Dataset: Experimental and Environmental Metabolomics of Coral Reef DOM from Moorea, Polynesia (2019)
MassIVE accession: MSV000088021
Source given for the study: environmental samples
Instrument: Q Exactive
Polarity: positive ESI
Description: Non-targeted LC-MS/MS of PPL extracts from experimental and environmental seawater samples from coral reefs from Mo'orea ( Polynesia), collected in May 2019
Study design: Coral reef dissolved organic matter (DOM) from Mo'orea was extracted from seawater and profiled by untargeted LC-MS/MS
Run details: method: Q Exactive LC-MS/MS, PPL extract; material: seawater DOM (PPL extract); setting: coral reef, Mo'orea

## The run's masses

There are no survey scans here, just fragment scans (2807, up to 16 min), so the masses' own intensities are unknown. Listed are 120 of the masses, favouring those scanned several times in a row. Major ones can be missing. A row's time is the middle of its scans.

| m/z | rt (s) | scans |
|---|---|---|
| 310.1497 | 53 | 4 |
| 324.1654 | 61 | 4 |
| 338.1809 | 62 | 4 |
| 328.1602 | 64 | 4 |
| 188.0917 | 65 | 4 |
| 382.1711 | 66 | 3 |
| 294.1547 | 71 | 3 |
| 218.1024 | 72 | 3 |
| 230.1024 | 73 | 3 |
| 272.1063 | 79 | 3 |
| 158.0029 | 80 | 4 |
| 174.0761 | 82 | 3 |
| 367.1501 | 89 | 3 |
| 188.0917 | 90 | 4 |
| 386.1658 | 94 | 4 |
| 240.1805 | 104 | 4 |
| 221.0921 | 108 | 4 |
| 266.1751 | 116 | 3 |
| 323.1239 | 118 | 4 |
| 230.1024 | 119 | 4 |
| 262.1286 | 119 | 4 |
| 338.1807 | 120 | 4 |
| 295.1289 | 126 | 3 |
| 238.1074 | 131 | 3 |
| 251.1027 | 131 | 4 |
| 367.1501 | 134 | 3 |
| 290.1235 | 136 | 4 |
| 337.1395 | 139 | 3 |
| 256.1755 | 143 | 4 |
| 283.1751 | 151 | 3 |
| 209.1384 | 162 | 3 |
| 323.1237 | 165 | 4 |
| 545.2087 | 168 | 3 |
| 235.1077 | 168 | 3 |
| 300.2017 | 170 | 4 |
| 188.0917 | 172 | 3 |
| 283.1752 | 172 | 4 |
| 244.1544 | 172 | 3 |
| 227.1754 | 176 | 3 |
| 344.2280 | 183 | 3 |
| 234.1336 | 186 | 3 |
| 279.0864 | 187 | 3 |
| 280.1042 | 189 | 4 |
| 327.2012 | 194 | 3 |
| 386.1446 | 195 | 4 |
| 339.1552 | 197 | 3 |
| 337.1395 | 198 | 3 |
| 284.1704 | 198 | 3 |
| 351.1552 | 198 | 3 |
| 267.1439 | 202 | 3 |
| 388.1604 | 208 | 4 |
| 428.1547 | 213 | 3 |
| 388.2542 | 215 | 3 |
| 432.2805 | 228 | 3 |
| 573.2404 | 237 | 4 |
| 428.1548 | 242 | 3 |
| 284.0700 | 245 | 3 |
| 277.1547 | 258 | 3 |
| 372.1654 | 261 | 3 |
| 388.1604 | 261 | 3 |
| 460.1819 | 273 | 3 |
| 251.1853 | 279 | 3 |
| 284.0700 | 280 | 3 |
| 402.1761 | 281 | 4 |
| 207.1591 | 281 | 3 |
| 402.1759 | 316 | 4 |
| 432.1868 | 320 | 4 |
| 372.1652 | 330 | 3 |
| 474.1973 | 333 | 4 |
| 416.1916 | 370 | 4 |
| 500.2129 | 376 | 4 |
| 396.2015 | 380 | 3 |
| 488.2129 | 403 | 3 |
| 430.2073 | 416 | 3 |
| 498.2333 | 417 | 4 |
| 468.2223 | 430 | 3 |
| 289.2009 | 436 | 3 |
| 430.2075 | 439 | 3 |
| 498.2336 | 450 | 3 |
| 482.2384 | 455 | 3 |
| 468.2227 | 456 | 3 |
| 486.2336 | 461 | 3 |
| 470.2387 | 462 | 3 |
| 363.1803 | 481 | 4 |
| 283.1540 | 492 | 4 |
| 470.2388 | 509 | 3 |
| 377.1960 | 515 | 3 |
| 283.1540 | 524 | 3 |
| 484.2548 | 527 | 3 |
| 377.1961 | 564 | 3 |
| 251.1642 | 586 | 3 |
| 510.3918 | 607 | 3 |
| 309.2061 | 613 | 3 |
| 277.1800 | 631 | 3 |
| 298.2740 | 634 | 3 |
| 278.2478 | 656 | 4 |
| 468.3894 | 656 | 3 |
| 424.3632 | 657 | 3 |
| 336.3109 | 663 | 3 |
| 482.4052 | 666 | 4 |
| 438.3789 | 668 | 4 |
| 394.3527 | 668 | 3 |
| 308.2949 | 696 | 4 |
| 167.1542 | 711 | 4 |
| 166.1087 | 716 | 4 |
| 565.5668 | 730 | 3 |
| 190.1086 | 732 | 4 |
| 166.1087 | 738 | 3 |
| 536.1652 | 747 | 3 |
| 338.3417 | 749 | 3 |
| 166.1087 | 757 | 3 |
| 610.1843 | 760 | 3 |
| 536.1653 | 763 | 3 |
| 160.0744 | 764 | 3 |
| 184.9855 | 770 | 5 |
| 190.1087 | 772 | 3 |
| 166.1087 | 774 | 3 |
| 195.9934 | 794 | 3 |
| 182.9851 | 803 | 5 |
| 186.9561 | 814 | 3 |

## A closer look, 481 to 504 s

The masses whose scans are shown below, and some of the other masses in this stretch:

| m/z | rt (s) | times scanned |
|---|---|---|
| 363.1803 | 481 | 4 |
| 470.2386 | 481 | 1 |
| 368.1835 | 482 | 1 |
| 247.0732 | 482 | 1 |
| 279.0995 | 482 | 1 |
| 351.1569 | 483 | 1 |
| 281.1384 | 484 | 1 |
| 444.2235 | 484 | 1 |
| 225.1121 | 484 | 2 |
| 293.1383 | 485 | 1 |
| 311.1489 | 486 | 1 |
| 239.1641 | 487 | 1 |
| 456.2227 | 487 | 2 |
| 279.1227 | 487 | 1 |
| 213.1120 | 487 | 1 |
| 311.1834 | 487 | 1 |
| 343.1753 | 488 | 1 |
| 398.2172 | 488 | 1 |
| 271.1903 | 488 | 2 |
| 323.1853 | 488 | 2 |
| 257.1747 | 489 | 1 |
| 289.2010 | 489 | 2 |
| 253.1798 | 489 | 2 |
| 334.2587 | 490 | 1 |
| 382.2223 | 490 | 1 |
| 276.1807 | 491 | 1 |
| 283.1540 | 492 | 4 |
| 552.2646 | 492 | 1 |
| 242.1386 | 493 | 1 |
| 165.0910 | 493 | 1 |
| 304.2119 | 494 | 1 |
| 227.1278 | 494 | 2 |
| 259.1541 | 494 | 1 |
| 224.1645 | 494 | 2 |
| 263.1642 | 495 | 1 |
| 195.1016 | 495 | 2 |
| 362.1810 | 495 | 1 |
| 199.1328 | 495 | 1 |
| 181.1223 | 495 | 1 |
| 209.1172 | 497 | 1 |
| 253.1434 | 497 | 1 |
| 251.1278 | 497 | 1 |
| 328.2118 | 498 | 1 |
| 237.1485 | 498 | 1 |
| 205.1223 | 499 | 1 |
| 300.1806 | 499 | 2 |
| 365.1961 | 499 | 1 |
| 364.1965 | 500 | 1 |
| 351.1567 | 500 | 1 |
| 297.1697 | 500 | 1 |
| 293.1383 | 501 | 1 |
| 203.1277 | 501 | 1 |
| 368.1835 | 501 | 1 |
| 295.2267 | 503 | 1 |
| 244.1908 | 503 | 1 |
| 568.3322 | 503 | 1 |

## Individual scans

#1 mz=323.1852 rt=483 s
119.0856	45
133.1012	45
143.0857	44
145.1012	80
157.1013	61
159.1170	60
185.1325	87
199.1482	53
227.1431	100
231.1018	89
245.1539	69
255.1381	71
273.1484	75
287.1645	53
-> Ion C18H27O5+, likely [M+H]+ of C18H26O5; structure open.
Peak assignments:
- 119.0856 C9H11+
- 133.1012 C10H13+
- 143.0857 C11H11+
- 145.1012 C11H13+
- 157.1013 C12H13+
- 159.1170 C12H15+
- 185.1325 C14H17+
- 199.1482 C15H19+
- 227.1431 C16H19O+
- 245.1539 C16H21O2+ loss of C2H6O3
- 255.1381 C17H19O2+
- 273.1484 C17H21O3+
- 287.1645 C18H23O3+ loss of 2 H2O

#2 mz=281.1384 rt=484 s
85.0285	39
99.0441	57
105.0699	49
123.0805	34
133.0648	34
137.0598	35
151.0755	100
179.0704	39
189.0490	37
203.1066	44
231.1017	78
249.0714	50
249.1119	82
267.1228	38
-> Ion C15H21O5+, likely [M+H]+ of C15H20O5; structure open.
Peak assignments:
- 85.0285 C4H5O2+
- 99.0441 C5H7O2+
- 105.0699 C8H9+
- 123.0805 C8H11O+
- 133.0648 C9H9O+
- 137.0598 C8H9O2+
- 151.0755 C9H11O2+
- 179.0704 C10H11O3+
- 203.1066 C13H15O2+ loss of C2H6O3
- 231.1017 C14H15O3+
- 249.1119 C14H17O4+ loss of CH4O
- 267.1228 C14H19O5+ loss of CH2

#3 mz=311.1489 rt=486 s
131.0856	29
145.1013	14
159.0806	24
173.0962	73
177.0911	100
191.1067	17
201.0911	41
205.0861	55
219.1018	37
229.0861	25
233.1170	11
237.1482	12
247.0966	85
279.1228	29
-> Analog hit: Fusarenon X | CC(=O)OC1C(O)C2OC3C=C(C)C(=O)C(O)C3(CO)C1(C)C21CO1 | [M+H]+ | delta -43.9898 | -CO2. Ion C16H23O6+, neutral C16H22O6. The formula is firmer than the structure.
Peak assignments:
- 131.0856 C10H11+
- 145.1013 C11H13+
- 159.0806 C11H11O+
- 173.0962 C12H13O+
- 177.0911 C11H13O2+
- 191.1067 C12H15O2+
- 201.0911 C13H13O2+
- 205.0861 C12H13O3+
- 219.1018 C13H15O3+ loss of C3H8O3
- 229.0861 C14H13O3+
- 233.1170 C14H17O3+ loss of C2H6O3
- 247.0966 C14H15O4+

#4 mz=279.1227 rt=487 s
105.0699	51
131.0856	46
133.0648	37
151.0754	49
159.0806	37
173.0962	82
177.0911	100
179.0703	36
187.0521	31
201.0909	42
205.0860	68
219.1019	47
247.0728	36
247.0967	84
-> The ion is C15H19O5+.
Peak assignments:
- 105.0699 C8H9+
- 131.0856 C10H11+
- 133.0648 C9H9O+
- 151.0754 C9H11O2+
- 159.0806 C11H11O+
- 173.0962 C12H13O+
- 177.0911 C11H13O2+
- 179.0703 C10H11O3+
- 201.0909 C13H13O2+ loss of C2H6O3
- 205.0860 C12H13O3+ loss of C3H6O2
- 219.1019 C13H15O3+ loss of C2H4O2
- 247.0967 C14H15O4+ loss of CH4O

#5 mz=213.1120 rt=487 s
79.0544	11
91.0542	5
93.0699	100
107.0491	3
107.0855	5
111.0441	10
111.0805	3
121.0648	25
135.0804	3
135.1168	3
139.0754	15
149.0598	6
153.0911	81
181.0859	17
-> Ion C11H17O4+, likely [M+H]+ of C11H16O4; structure open.
Peak assignments:
- 79.0544 C6H7+
- 91.0542 C7H7+
- 93.0699 C7H9+
- 107.0855 C8H11+
- 111.0441 C6H7O2+
- 121.0648 C8H9O+ loss of C3H8O3
- 139.0754 C8H11O2+ loss of C3H6O2
- 149.0598 C9H9O2+
- 153.0911 C9H13O2+ loss of C2H4O2
- 181.0859 C10H13O3+ loss of CH4O

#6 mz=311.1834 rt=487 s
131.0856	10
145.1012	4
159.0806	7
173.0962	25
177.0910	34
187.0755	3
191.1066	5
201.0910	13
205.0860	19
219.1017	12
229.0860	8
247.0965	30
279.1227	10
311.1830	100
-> The ion is C15H28NaO5+. This ion alone may not settle the call.

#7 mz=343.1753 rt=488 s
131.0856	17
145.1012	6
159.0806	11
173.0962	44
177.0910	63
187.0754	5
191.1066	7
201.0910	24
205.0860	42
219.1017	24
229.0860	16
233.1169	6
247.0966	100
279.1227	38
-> Ion C17H27O7+, likely [M+H]+ of C17H26O7; structure open.
Peak assignments:
- 131.0856 C10H11+
- 145.1012 C11H13+
- 159.0806 C11H11O+
- 173.0962 C12H13O+
- 177.0910 C11H13O2+
- 187.0754 C12H11O2+
- 191.1066 C12H15O2+
- 229.0860 C14H13O3+
- 233.1169 C14H17O3+
- 247.0966 C14H15O4+
- 279.1227 C15H19O5+

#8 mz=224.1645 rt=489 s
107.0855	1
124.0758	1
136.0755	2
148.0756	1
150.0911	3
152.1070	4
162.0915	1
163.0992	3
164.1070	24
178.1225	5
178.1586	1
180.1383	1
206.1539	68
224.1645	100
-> Ion C13H22NO2+, likely [M+H]+ of C13H21NO2; structure open.
Peak assignments:
- 150.0911 C9H12NO+ loss of C4H10O
- 152.1070 C9H14NO+ loss of C4H8O
- 164.1070 C10H14NO+ loss of C3H8O
- 178.1225 C11H16NO+ loss of C2H6O
- 206.1539 C13H20NO+ loss of H2O
- 224.1645 precursor

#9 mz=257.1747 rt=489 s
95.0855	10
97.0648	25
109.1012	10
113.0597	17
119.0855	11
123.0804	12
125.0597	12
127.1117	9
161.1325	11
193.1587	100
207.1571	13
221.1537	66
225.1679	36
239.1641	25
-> Ion C14H25O4+, likely [M+H]+ of C14H24O4; structure open.
Peak assignments:
- 95.0855 C7H11+
- 97.0648 C6H9O+
- 109.1012 C8H13+
- 113.0597 C6H9O2+
- 119.0855 C9H11+
- 123.0804 C8H11O+
- 125.0597 C7H9O2+
- 127.1117 C8H15O+
- 161.1325 C12H17+
- 193.1587 C13H21O+ loss of CH2O2 + H2O
- 221.1537 C14H21O2+ loss of 2 H2O
- 239.1641 C14H23O3+ loss of H2O

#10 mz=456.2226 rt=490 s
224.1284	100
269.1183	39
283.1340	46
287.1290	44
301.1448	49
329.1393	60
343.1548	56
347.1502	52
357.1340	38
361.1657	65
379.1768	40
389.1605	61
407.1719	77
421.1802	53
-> The ion is C22H34NO9+.
Peak assignments:
- 224.1284 C12H18NO3+
- 329.1393 C19H21O5+
- 343.1548 C20H23O5+
- 357.1340 C20H21O6+
- 361.1657 C20H25O6+
- 389.1605 C21H25O7+

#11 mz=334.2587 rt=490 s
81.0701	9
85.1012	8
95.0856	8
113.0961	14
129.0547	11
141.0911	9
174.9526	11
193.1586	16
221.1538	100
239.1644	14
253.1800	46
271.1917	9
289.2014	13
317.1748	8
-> Ion C17H36NO5+, likely [M+NH4]+ of C17H32O5; structure open.
Peak assignments:
- 81.0701 C6H9+
- 85.1012 C6H13+
- 95.0856 C7H11+
- 113.0961 C7H13O+
- 129.0547 C6H9O3+
- 141.0911 C8H13O2+
- 221.1538 C14H21O2+
- 239.1644 C14H23O3+
- 253.1800 C15H25O3+
- 289.2014 C15H29O5+ loss of C2H7N

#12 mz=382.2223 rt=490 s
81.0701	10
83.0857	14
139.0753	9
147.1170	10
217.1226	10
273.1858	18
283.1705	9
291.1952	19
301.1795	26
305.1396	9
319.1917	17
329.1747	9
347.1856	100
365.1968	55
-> Ion C20H32NO6+, likely [M+NH4]+ of C20H28O6; structure open.
Peak assignments:
- 81.0701 C6H9+
- 83.0857 C6H11+
- 139.0753 C8H11O2+
- 147.1170 C11H15+
- 217.1226 C14H17O2+
- 273.1858 C18H25O2+
- 291.1952 C18H27O3+ loss of C2H5NO3
- 301.1795 C19H25O3+
- 329.1747 C20H25O4+ loss of 2 H2O + NH3
- 347.1856 C20H27O5+ loss of H2O + NH3
- 365.1968 C20H29O6+ loss of NH3

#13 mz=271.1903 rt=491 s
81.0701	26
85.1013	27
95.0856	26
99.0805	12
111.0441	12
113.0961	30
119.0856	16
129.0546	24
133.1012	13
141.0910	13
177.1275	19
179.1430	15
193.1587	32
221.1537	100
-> Ion C15H27O4+, likely [M+H]+ of C15H26O4; structure open.
Peak assignments:
- 81.0701 C6H9+
- 85.1013 C6H13+
- 95.0856 C7H11+
- 99.0805 C6H11O+
- 111.0441 C6H7O2+
- 113.0961 C7H13O+
- 119.0856 C9H11+
- 129.0546 C6H9O3+
- 133.1012 C10H13+
- 141.0910 C8H13O2+
- 177.1275 C12H17O+
- 179.1430 C12H19O+ loss of C3H8O3
- 193.1587 C13H21O+ loss of C2H6O3
- 221.1537 C14H21O2+

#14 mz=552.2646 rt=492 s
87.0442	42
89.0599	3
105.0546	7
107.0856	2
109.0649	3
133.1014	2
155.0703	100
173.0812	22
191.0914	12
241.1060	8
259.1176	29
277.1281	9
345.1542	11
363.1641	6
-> Likely CC(O)CC(=O)OC(C)CC(=O)OC(C)CC(=O)OC(C)CC(=O)OC(C)CC(=O)OC(C)CC(=O)O (C24H38O13, [M+NH4]+). Likely class: Carboxylic acids and derivatives.
Possible structures for C24H38O13 [M+NH4]+ (probability):
- CC(O)CC(=O)OC(C)CC(=O)OC(C)CC(=O)OC(C)CC(=O)OC(C)CC(=O)OC(C)CC(=O)O (75%)
- other (25%)
Peak assignments:
- 87.0442 C4H7O2+
- 105.0546 C4H9O3+
- 155.0703 C8H11O3+
- 173.0812 C8H13O4+
- 191.0914 C8H15O5+
- 259.1176 C12H19O6+
- 277.1281 C12H21O7+
- 345.1542 C16H25O8+
- 363.1641 C16H27O9+

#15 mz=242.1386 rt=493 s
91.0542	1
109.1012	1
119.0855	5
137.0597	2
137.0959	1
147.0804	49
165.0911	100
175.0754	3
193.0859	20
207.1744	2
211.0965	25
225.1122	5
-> The ion is C12H20NO4+.
Peak assignments:
- 119.0855 C9H11+
- 147.0804 C10H11O+
- 165.0911 C10H13O2+ loss of C2H7NO2
- 193.0859 C11H13O3+
- 211.0965 C11H15O4+ loss of CH5N
- 225.1122 C12H17O4+ loss of NH3

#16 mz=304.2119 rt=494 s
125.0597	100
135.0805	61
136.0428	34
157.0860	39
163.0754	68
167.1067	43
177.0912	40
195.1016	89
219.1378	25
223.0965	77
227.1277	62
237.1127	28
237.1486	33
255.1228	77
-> Ion C15H30NO5+, likely [M+NH4]+ of C15H26O5; structure open. This scan alone may not settle the call.
Peak assignments:
- 125.0597 C7H9O2+
- 135.0805 C9H11O+
- 157.0860 C8H13O3+
- 163.0754 C10H11O2+
- 167.1067 C10H15O2+
- 219.1378 C14H19O2+
- 227.1277 C12H19O4+
- 237.1486 C14H21O3+

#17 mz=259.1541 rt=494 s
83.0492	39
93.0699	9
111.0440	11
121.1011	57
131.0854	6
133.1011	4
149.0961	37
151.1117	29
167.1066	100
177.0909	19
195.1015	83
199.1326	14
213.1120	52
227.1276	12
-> [M+H]+ of C13H22O5; a weak lead is dimethyl 4-oxoundecanedioate, COC(=O)CCCCCCC(=O)CCC(=O)OC or something close to it.
Possible structures for C13H22O5 [M+H]+ (probability):
- dimethyl 4-oxoundecanedioate, COC(=O)CCCCCCC(=O)CCC(=O)OC (14%)
- other (86%)
Peak assignments:
- 83.0492 C5H7O+
- 93.0699 C7H9+
- 111.0440 C6H7O2+
- 121.1011 C9H13+
- 131.0854 C10H11+
- 133.1011 C10H13+
- 149.0961 C10H13O+
- 151.1117 C10H15O+
- 167.1066 C10H15O2+ loss of C3H8O3
- 177.0909 C11H13O2+
- 195.1015 C11H15O3+
- 199.1326 C11H19O3+ loss of C2H4O2
- 213.1120 C11H17O4+ loss of C2H6O
- 227.1276 C12H19O4+ loss of CH4O

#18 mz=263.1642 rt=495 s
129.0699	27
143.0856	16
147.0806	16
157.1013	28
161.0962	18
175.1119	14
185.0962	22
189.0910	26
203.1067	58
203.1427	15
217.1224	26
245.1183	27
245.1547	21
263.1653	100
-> The ion is C16H23O3+.
Peak assignments:
- 129.0699 C10H9+
- 143.0856 C11H11+
- 147.0806 C10H11O+
- 157.1013 C12H13+
- 161.0962 C11H13O+
- 175.1119 C12H15O+ loss of C4H8O2
- 185.0962 C13H13O+
- 189.0910 C12H13O2+ loss of C4H10O
- 203.1067 C13H15O2+ loss of C3H8O
- 203.1427 C14H19O+ loss of C2H4O2
- 217.1224 C14H17O2+ loss of C2H6O
- 245.1547 C16H21O2+ loss of H2O
- 263.1653 precursor

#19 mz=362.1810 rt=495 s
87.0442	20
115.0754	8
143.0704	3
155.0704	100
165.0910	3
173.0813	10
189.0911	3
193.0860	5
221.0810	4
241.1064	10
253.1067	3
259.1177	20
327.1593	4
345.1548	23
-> [M+NH4]+ of C16H24O8; best candidate, uncertain: CC1CC(=O)OC(C)CC(=O)OC(C)CC(=O)OC(C)CC(=O)O1.
Possible structures for C16H24O8 [M+NH4]+ (probability):
- CC1CC(=O)OC(C)CC(=O)OC(C)CC(=O)OC(C)CC(=O)O1 (51%)
- other (49%)
Peak assignments:
- 87.0442 C4H7O2+
- 115.0754 C6H11O2+
- 155.0704 C8H11O3+
- 173.0813 C8H13O4+
- 193.0860 C11H13O3+
- 241.1064 C12H17O5+
- 259.1177 C12H19O6+
- 345.1548 C16H25O8+ loss of NH3

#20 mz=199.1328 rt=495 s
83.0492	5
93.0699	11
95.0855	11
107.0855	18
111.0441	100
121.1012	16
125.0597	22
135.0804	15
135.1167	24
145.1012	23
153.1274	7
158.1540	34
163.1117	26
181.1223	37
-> The ion is C11H19O3+.
Peak assignments:
- 83.0492 C5H7O+
- 93.0699 C7H9+
- 95.0855 C7H11+
- 107.0855 C8H11+ loss of C3H8O3
- 111.0441 C6H7O2+ loss of C5H12O
- 121.1012 C9H13+ loss of C2H6O3
- 125.0597 C7H9O2+ loss of C4H10O
- 135.0804 C9H11O+
- 135.1167 C10H15+ loss of CH2O2 + H2O
- 145.1012 C11H13+ loss of 3 H2O
- 153.1274 C10H17O+ loss of CH2O2
- 163.1117 C11H15O+ loss of 2 H2O
- 181.1223 C11H17O2+ loss of H2O

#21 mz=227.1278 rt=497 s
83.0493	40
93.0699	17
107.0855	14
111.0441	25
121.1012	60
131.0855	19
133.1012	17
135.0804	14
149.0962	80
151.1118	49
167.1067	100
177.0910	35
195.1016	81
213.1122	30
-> The ion is C12H19O4+.
Peak assignments:
- 83.0493 C5H7O+
- 93.0699 C7H9+
- 107.0855 C8H11+
- 111.0441 C6H7O2+
- 121.1012 C9H13+
- 131.0855 C10H11+
- 133.1012 C10H13+ loss of C2H6O4
- 135.0804 C9H11O+ loss of C3H8O3
- 149.0962 C10H13O+ loss of C2H6O3
- 151.1118 C10H15O+ loss of C2H4O3
- 167.1067 C10H15O2+ loss of C2H4O2
- 177.0910 C11H13O2+
- 195.1016 C11H15O3+ loss of CH4O
- 213.1122 C11H17O4+ loss of CH2

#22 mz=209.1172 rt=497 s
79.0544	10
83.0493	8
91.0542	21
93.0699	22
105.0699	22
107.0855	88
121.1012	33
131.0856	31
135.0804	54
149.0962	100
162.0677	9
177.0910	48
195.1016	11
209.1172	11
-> The ion is C12H17O3+.
Peak assignments:
- 79.0544 C6H7+
- 83.0493 C5H7O+
- 91.0542 C7H7+
- 93.0699 C7H9+
- 105.0699 C8H9+
- 107.0855 C8H11+
- 121.1012 C9H13+ loss of C3H4O3
- 131.0856 C10H11+ loss of C2H6O3
- 135.0804 C9H11O+ loss of C3H6O2
- 149.0962 C10H13O+ loss of C2H4O2
- 177.0910 C11H13O2+ loss of CH4O
- 195.1016 C11H15O3+ loss of CH2
- 209.1172 precursor

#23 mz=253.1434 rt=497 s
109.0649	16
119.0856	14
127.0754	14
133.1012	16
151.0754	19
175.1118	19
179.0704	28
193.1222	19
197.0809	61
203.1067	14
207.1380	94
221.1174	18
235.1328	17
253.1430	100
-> Ion C14H21O4+, likely [M+H]+ of C14H20O4; structure open.
Peak assignments:
- 109.0649 C7H9O+
- 119.0856 C9H11+
- 127.0754 C7H11O2+
- 133.1012 C10H13+
- 151.0754 C9H11O2+
- 175.1118 C12H15O+ loss of C2H6O3
- 179.0704 C10H11O3+ loss of C4H10O
- 193.1222 C12H17O2+ loss of C2H4O2
- 197.0809 C10H13O4+ loss of C4H8
- 203.1067 C13H15O2+
- 207.1380 C13H19O2+ loss of CH2O2
- 221.1174 C13H17O3+ loss of CH4O
- 235.1328 C14H19O3+ loss of H2O
- 253.1430 precursor

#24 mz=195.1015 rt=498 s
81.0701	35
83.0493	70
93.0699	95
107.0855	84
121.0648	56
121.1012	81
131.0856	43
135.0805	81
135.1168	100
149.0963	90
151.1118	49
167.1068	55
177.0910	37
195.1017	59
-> The ion is C11H15O3+.
Peak assignments:
- 81.0701 C6H9+
- 83.0493 C5H7O+
- 93.0699 C7H9+
- 107.0855 C8H11+ loss of C3H4O3
- 121.0648 C8H9O+ loss of C3H6O2
- 121.1012 C9H13+ loss of C2H2O3
- 131.0856 C10H11+ loss of CH2O2 + H2O
- 135.0805 C9H11O+ loss of C2H4O2
- 149.0963 C10H13O+ loss of CH2O2
- 151.1118 C10H15O+ loss of CO2
- 167.1068 C10H15O2+ loss of CO
- 177.0910 C11H13O2+ loss of H2O
- 195.1017 precursor

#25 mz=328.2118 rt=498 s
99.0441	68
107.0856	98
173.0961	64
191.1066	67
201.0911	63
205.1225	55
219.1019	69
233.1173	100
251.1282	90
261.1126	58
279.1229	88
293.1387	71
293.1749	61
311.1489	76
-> Ion C17H30NO5+, likely [M+NH4]+ of C17H26O5; structure open.
Peak assignments:
- 99.0441 C5H7O2+
- 107.0856 C8H11+
- 173.0961 C12H13O+
- 233.1173 C14H17O3+
- 251.1282 C14H19O4+
- 293.1749 C17H25O4+ loss of H2O + NH3

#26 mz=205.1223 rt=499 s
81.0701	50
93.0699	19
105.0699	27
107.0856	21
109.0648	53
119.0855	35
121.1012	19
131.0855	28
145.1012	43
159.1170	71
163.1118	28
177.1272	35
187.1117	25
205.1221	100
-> The ion is C13H17O2+.
Peak assignments:
- 81.0701 C6H9+
- 93.0699 C7H9+
- 105.0699 C8H9+
- 107.0856 C8H11+ loss of C5H6O2
- 109.0648 C7H9O+ loss of C6H8O
- 119.0855 C9H11+ loss of C4H6O2
- 121.1012 C9H13+ loss of C4H4O2
- 131.0855 C10H11+ loss of C3H6O2
- 145.1012 C11H13+ loss of C2H4O2
- 159.1170 C12H15+ loss of CH2O2
- 163.1118 C11H15O+ loss of C2H2O
- 177.1272 C12H17O+ loss of CO
- 187.1117 C13H15O+ loss of H2O
- 205.1221 precursor

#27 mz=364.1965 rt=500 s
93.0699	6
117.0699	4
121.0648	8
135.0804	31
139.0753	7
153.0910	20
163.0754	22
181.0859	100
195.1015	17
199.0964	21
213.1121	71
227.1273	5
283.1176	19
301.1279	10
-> Ion C16H30NO8+, likely [M+NH4]+ of C16H26O8; structure open.
Peak assignments:
- 93.0699 C7H9+
- 117.0699 C9H9+
- 121.0648 C8H9O+
- 135.0804 C9H11O+
- 139.0753 C8H11O2+
- 153.0910 C9H13O2+
- 163.0754 C10H11O2+
- 181.0859 C10H13O3+
- 195.1015 C11H15O3+
- 199.0964 C10H15O4+
- 213.1121 C11H17O4+
- 227.1273 C12H19O4+
- 283.1176 C14H19O6+
- 301.1279 C14H21O7+

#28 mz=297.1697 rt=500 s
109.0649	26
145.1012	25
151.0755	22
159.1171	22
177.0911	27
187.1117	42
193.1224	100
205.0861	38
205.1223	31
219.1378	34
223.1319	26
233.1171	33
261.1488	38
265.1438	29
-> Ion C16H25O5+, likely [M+H]+ of C16H24O5; structure open.
Peak assignments:
- 109.0649 C7H9O+
- 145.1012 C11H13+
- 151.0755 C9H11O2+
- 159.1171 C12H15+
- 177.0911 C11H13O2+
- 187.1117 C13H15O+
- 193.1224 C12H17O2+
- 205.1223 C13H17O2+ loss of C3H8O3
- 219.1378 C14H19O2+ loss of C2H6O3
- 233.1171 C14H17O3+
- 261.1488 C16H21O3+ loss of 2 H2O
- 265.1438 C15H21O4+ loss of CH4O

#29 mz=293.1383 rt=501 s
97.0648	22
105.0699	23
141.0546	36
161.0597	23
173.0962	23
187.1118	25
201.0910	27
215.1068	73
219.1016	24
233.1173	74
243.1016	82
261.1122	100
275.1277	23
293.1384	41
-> The ion is C16H21O5+.
Peak assignments:
- 97.0648 C6H9O+
- 105.0699 C8H9+
- 141.0546 C7H9O3+
- 161.0597 C10H9O2+
- 173.0962 C12H13O+
- 187.1118 C13H15O+
- 201.0910 C13H13O2+ loss of C3H8O3
- 215.1068 C14H15O2+ loss of C2H6O3
- 219.1016 C13H15O3+ loss of C3H6O2
- 233.1173 C14H17O3+ loss of C2H4O2
- 243.1016 C15H15O3+
- 261.1122 C15H17O4+ loss of CH4O
- 275.1277 C16H19O4+ loss of H2O
- 293.1384 precursor

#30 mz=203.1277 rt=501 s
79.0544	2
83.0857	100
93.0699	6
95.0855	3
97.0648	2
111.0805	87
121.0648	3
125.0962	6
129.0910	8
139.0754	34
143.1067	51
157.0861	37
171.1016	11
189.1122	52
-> Ion C10H19O4+, likely [M+H]+ of C10H18O4; structure open. Likely class: Fatty Acyls.
Possible structures for C10H18O4 [M+H]+ (probability):
- 8-ethoxy-8-oxooctanoic acid, CCOC(=O)CCCCCCC(=O)O (18%)
- Dimethyl suberate, COC(=O)CCCCCCC(=O)OC (13%)
- Sebacic acid, O=C(O)CCCCCCCCC(=O)O (9%)
- COC(=O)CCCCCCCC(=O)O (8%)
- other (52%)
Peak assignments:
- 83.0857 C6H11+
- 93.0699 C7H9+
- 111.0805 C7H11O+ loss of C3H8O3
- 125.0962 C8H13O+ loss of C2H6O3
- 129.0910 C7H13O2+ loss of C3H6O2
- 139.0754 C8H11O2+
- 143.1067 C8H15O2+ loss of C2H4O2
- 157.0861 C8H13O3+ loss of C2H6O
- 171.1016 C9H15O3+ loss of CH4O
- 189.1122 C9H17O4+ loss of CH2

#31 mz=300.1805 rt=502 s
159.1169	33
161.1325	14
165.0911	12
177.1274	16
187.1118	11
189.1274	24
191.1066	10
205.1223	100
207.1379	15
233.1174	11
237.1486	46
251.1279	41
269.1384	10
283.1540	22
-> Ion C15H26NO5+, likely [M+NH4]+ of C15H22O5; structure open.
Peak assignments:
- 159.1169 C12H15+
- 161.1325 C12H17+
- 165.0911 C10H13O2+
- 177.1274 C12H17O+
- 187.1118 C13H15O+
- 189.1274 C13H17O+
- 191.1066 C12H15O2+
- 205.1223 C13H17O2+
- 207.1379 C13H19O2+ loss of C2H7NO3
- 233.1174 C14H17O3+
- 237.1486 C14H21O3+ loss of CH5NO2
- 251.1279 C14H19O4+
- 269.1384 C14H21O5+ loss of CH5N
- 283.1540 C15H23O5+ loss of NH3

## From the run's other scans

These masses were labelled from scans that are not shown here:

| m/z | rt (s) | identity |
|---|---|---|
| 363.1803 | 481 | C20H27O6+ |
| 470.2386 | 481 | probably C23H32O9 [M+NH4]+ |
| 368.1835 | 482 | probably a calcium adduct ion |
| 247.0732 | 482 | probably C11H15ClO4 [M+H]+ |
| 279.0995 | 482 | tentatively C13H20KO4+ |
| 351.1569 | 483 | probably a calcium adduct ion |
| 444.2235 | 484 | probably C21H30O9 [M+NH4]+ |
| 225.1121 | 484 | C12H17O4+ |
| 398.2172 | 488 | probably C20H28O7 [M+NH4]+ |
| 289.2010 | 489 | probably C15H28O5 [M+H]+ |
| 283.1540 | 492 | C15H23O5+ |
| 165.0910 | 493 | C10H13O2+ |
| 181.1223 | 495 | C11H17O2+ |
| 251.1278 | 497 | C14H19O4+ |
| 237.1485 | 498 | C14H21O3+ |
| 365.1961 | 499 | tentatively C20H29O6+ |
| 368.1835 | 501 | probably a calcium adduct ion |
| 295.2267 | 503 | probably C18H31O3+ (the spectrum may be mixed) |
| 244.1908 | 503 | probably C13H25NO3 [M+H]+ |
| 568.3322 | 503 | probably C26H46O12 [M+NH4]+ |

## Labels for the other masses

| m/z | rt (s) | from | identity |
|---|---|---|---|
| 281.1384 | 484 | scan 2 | probably C15H20O5 [M+H]+ |
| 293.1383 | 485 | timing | probably [M+H-H2O]+ of the molecule that gives 311.1489 (C16H22O6) |
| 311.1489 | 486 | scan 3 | probably C16H22O6 [M+H]+ |
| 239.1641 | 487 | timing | probably [M+H-H2O]+ of the molecule that gives 257.1747 (C14H24O4) |
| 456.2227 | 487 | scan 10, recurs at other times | C22H34NO9+ (perhaps background, or a peak's tail) |
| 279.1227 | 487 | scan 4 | C15H19O5+ |
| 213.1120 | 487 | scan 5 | probably C11H16O4 [M+H]+ |
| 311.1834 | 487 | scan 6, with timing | probably [M+Na]+ of the molecule that gives 289.2010 (C15H28O5) |
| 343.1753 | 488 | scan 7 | probably C17H26O7 [M+H]+ |
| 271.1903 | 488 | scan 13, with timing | probably [M+H-H2O]+ of the molecule that gives 289.2010 (C15H28O5) |
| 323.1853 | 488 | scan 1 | probably C18H26O5 [M+H]+ |
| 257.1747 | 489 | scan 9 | probably C14H24O4 [M+H]+ |
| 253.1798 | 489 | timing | probably [M+H-2H2O]+ of the molecule that gives 289.2010 (C15H28O5) |
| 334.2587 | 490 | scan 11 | probably C17H32O5 [M+NH4]+ |
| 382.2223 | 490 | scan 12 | probably C20H28O6 [M+NH4]+ |
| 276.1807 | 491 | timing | probably [M+NH4]+ of the molecule that gives 259.1541 (tentatively dimethyl 4-oxoundecanedioate or an isomer) |
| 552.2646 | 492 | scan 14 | likely CC(O)CC(=O)OC(C)CC(=O)OC(C)CC(=O)OC(C)CC(=O)OC(C)CC(=O)OC(C)CC(=O)O, C24H38O13 [M+NH4]+, usually a lab contaminant |
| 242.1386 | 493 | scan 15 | C12H20NO4+ |
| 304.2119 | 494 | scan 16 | probably C15H26O5 [M+NH4]+ |
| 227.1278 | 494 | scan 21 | C12H19O4+ |
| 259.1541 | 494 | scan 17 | tentatively dimethyl 4-oxoundecanedioate or an isomer, C13H22O5 [M+H]+ |
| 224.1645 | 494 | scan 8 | probably C13H21NO2 [M+H]+ |
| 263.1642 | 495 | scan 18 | C16H23O3+ |
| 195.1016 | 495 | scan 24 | C11H15O3+ |
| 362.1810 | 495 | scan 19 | tentatively CC1CC(=O)OC(C)CC(=O)OC(C)CC(=O)OC(C)CC(=O)O1, C16H24O8 [M+NH4]+ |
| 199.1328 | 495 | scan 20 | C11H19O3+ |
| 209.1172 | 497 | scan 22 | C12H17O3+ |
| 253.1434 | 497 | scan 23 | probably C14H20O4 [M+H]+ |
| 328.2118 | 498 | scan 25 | probably C17H26O5 [M+NH4]+ |
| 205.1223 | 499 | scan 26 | C13H17O2+ |
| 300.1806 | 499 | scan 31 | probably C15H22O5 [M+NH4]+ |
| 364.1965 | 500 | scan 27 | probably C16H26O8 [M+NH4]+ |
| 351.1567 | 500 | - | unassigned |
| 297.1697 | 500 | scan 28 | probably C16H24O5 [M+H]+ |
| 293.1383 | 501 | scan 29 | C16H21O5+ |
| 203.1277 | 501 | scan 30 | probably C10H18O4 [M+H]+ |

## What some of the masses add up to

- At 486 s, 2 masses probably come from one molecule, C16H22O6: 311.1489 [M+H]+ and 293.1383 [M+H-H2O]+.
- At 489 s, 2 masses probably come from one molecule, C14H24O4: 257.1747 [M+H]+ and 239.1641 [M+H-H2O]+.
- At 489 s, 4 masses probably come from one molecule, C15H28O5: 289.2010 [M+H]+, 311.1834 [M+Na]+, 271.1903 [M+H-H2O]+ and 253.1798 [M+H-2H2O]+.
- At 494 s, 2 masses probably come from one molecule, tentatively dimethyl 4-oxoundecanedioate or an isomer (C13H22O5): 259.1541 [M+H]+ and 276.1807 [M+NH4]+.